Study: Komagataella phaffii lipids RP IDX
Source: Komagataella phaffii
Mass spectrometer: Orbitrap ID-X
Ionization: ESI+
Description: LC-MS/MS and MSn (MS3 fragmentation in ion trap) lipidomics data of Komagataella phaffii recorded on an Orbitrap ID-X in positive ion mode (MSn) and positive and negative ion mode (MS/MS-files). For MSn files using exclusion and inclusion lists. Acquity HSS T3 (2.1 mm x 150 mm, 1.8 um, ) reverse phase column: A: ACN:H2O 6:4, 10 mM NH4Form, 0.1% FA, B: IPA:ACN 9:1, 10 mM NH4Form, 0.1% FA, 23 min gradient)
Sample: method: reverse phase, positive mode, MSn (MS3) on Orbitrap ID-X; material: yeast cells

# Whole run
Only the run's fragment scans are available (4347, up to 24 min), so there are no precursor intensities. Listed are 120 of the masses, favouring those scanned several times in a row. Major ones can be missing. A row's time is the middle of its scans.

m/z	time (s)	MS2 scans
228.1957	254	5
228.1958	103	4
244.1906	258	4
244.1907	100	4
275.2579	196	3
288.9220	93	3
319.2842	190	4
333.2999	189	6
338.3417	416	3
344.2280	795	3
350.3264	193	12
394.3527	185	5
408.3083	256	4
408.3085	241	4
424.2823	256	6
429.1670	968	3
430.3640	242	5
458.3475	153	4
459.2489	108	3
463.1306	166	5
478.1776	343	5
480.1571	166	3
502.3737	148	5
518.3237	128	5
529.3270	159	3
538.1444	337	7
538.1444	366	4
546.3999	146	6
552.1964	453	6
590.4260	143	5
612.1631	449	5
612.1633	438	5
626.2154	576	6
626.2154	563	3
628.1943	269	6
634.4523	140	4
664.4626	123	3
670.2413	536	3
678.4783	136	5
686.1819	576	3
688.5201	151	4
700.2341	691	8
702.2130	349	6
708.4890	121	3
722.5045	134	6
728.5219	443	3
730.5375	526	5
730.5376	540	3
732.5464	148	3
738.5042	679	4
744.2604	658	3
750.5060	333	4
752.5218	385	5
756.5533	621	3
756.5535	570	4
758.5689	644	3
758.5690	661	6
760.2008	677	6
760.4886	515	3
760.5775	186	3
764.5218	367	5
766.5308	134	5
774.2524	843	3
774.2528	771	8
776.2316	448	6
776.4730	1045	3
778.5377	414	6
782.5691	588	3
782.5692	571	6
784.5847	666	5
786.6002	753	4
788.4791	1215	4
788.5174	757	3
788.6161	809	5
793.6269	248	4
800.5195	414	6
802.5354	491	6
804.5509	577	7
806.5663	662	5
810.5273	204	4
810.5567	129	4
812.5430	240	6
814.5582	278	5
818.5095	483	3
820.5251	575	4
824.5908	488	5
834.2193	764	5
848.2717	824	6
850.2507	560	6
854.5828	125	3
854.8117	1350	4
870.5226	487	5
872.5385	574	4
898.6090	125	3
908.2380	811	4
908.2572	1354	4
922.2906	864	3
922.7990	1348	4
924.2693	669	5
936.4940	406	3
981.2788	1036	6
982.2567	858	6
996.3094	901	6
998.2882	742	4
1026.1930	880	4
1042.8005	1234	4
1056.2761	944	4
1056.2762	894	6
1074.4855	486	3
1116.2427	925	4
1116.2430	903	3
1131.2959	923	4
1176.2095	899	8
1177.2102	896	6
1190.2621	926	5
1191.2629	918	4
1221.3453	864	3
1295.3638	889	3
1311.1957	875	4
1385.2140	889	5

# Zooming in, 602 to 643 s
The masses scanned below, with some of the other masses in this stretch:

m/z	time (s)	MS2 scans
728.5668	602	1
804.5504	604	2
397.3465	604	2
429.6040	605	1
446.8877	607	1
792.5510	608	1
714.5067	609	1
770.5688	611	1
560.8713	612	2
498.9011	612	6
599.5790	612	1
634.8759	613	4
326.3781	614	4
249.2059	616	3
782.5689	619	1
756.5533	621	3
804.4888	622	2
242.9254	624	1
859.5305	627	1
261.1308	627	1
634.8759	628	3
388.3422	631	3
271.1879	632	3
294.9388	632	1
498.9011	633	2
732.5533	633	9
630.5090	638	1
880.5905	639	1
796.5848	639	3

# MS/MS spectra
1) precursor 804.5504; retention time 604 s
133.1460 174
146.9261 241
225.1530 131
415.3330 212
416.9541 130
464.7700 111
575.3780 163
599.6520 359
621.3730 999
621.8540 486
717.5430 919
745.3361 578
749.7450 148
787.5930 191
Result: Tentative composition C44H80NNaO8P+. This scan alone may not settle the call.

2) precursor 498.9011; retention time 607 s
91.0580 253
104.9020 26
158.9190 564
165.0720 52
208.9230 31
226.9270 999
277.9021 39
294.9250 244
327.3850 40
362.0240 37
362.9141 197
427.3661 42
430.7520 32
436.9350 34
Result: Reads as salt cluster ion.

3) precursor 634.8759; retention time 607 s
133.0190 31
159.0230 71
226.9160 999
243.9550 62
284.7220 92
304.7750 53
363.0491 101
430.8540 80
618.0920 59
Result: Reads as salt cluster ion.

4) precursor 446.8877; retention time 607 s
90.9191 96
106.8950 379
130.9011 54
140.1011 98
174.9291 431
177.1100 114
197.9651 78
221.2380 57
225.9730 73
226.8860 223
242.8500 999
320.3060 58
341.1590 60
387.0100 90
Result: Reads as inorganic or metal-containing ion.

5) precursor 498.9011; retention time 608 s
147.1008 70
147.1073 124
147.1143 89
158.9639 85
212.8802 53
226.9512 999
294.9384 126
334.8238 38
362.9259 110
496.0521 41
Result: Reads as salt cluster ion.

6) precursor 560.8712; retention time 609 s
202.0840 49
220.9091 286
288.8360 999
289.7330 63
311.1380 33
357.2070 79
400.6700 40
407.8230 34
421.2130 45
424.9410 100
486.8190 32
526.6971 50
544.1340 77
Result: Reads as inorganic or metal-containing ion.

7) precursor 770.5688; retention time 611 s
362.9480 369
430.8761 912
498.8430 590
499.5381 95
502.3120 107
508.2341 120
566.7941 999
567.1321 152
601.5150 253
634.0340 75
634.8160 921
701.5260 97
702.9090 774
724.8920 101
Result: Tentative composition C43H81NO8P+. Some main peaks are unassigned, so the spectrum may be mixed.

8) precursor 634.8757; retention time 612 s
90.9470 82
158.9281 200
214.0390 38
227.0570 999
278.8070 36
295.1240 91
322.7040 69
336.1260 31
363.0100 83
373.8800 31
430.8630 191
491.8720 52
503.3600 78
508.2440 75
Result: Reads as salt cluster ion. This scan alone may not settle the call.

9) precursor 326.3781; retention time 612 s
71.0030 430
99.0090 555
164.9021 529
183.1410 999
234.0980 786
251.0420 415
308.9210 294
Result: Tentative composition C22H48N+.

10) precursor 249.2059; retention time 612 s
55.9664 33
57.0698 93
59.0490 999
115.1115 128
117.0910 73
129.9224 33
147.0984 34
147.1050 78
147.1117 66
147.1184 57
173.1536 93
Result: Fragment formulas: 173.1536 C10H21O2+, 117.0910 C6H13O2+, 115.1115 C7H15O+, 59.0490 C3H7O+, 57.0698 C4H9+. C13H29O4+; most likely C13H28O4 as [M+H]+. No structure assigned.
Chance of each structure for C13H28O4 [M+H]+: Tri(propylene glycol) butyl ether, CCCCOCC(C)OCC(C)OCC(C)O (0.11); 2-[2-(2-butoxypropoxy)propoxy]propan-1-ol, CCCCOC(C)COC(C)COC(C)CO (0.04); 3-[3-(3-butoxypropoxy)propoxy]propan-1-ol, CCCCOCCCOCCCOCCCO (0.03); none of these (0.82)

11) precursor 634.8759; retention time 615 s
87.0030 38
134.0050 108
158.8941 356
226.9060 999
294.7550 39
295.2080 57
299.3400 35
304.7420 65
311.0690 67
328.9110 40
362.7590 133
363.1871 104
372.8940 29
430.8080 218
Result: Reads as salt cluster ion.

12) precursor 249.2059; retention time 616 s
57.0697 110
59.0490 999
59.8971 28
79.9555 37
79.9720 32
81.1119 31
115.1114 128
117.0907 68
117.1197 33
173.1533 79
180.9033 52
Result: Fragments: 115.1114 C7H15O+, 59.0490 C3H7O+, 57.0697 C4H9+. C13H29O4+; most likely C13H28O4 as [M+H]+. No structure assigned. Class: Organooxygen compounds.
Chance of each structure for C13H28O4 [M+H]+: Tri(propylene glycol) butyl ether, CCCCOCC(C)OCC(C)OCC(C)O (0.11); 2-[2-(2-butoxypropoxy)propoxy]propan-1-ol, CCCCOC(C)COC(C)COC(C)CO (0.04); 3-[3-(3-butoxypropoxy)propoxy]propan-1-ol, CCCCOCCCOCCCOCCCO (0.03); none of these (0.82)

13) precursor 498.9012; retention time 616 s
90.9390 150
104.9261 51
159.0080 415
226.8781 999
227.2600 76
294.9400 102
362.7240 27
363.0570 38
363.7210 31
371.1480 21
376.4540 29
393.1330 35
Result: Reads as salt cluster ion. This scan alone may not settle the call.

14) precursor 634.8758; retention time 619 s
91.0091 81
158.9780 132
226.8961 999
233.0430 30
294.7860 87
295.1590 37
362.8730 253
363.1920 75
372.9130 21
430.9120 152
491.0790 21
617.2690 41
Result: Reads as salt cluster ion.

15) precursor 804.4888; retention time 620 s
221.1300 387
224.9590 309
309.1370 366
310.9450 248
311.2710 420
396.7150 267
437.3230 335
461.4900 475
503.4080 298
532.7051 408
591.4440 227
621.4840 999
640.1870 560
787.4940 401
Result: Tentative composition C44H70NO12+.

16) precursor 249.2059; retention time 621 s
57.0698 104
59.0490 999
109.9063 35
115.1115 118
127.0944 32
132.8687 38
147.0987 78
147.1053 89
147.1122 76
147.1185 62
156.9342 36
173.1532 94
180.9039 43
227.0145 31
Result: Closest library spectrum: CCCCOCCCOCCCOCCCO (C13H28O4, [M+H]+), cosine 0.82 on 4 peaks; too weak to name it. Tentative formulas, best first: C13H29O4+ 0.46. Fragments with one fitting formula: 173.1532 C10H21O2+, 115.1115 C7H15O+, 59.0490 C3H7O+, 57.0698 C4H9+.

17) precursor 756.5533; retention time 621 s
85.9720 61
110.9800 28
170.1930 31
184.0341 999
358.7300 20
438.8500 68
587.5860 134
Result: Tentative composition C42H79NO8P+. This scan alone may not settle the call.

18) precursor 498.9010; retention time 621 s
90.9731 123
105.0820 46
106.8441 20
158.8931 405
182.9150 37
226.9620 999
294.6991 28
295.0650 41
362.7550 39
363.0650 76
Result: Reads as salt cluster ion.

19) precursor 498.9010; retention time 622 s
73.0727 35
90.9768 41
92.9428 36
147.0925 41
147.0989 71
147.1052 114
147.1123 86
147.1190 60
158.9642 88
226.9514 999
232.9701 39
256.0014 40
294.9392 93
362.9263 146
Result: Reads as salt cluster ion.

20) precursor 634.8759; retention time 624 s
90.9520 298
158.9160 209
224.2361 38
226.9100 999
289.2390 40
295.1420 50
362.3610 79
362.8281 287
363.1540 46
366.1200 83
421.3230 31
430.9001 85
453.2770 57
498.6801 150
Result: Reads as salt cluster ion.

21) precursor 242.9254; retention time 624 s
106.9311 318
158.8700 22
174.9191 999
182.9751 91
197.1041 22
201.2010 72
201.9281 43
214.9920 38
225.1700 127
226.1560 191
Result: Reads as inorganic or metal-containing ion.

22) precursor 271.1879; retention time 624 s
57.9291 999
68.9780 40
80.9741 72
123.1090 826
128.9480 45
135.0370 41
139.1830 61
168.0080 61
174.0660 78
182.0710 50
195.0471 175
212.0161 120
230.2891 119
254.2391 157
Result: Composition C13H28NaO4+; not identified further. This ion alone may not settle the call. Some main peaks are unassigned, so the spectrum may be mixed.

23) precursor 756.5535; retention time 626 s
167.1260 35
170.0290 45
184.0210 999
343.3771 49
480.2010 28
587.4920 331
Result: Tentative composition C42H79NO8P+.

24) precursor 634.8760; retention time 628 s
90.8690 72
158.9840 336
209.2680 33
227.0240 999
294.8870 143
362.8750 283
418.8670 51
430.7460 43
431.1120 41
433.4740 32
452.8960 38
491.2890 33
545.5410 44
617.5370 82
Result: Reads as salt cluster ion.

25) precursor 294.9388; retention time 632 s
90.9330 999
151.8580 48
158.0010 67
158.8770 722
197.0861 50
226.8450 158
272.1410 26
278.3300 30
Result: Reads as salt cluster ion.

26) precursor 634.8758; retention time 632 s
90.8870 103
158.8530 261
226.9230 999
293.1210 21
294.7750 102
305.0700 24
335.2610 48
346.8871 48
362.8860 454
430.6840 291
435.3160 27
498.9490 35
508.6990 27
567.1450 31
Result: Reads as salt cluster ion.

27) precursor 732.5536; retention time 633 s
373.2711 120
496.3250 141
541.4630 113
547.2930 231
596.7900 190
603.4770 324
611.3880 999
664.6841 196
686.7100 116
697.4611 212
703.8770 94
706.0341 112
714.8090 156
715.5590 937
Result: Tentative composition C40H79NO8P+. This scan alone may not settle the call. Some main peaks are unassigned, so the spectrum may be mixed.

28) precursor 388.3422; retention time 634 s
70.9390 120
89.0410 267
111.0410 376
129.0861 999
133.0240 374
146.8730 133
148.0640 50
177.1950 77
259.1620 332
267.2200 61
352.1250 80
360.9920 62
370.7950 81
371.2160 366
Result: Composition C22H46NO4+; not identified further. This ion alone may not settle the call. Some main peaks are unassigned, so the spectrum may be mixed.

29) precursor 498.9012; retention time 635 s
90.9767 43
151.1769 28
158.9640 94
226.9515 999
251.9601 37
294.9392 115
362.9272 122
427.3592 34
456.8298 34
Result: Reads as salt cluster ion.

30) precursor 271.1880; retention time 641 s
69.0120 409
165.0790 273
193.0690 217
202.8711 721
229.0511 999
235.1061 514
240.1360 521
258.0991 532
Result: Composition C13H28NaO4+; not identified further. This ion alone may not settle the call.

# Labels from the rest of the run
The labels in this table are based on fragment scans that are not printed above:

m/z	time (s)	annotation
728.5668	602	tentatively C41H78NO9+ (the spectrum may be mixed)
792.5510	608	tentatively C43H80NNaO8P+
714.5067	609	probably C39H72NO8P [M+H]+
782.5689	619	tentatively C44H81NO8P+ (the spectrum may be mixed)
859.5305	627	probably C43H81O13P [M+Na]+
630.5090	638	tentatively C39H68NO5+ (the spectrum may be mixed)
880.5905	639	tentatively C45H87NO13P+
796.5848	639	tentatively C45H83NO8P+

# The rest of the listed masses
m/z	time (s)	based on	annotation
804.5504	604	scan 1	tentatively C44H80NNaO8P+
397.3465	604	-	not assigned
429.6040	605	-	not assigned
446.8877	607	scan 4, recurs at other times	probably an inorganic or metal-containing ion (perhaps background, or a peak's tail)
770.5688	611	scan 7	tentatively C43H81NO8P+ (the spectrum may be mixed)
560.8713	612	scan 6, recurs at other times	probably an inorganic or metal-containing ion (perhaps background, or a peak's tail)
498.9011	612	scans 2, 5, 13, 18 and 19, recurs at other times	probably a salt cluster ion (perhaps background, or a peak's tail)
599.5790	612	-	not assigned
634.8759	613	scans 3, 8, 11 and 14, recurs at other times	probably a salt cluster ion (perhaps background, or a peak's tail)
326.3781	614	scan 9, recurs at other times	tentatively C22H48N+ (perhaps background, or a peak's tail)
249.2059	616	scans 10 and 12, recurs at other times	probably C13H28O4 [M+H]+ (perhaps background, or a peak's tail)
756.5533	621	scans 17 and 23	tentatively C42H79NO8P+
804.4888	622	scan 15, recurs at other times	tentatively C44H70NO12+ (perhaps background, or a peak's tail)
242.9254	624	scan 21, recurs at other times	probably an inorganic or metal-containing ion (perhaps background, or a peak's tail)
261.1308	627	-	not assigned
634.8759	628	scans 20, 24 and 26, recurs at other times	probably a salt cluster ion (perhaps background, or a peak's tail)
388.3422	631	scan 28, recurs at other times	probably C22H46NO4+ (the spectrum may be mixed) (perhaps background, or a peak's tail)
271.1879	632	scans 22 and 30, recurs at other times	probably C13H28NaO4+ (the spectrum may be mixed) (perhaps background, or a peak's tail)
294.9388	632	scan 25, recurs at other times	probably a salt cluster ion (perhaps background, or a peak's tail)
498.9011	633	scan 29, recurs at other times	probably a salt cluster ion (perhaps background, or a peak's tail)
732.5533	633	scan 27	tentatively C40H79NO8P+ (the spectrum may be mixed)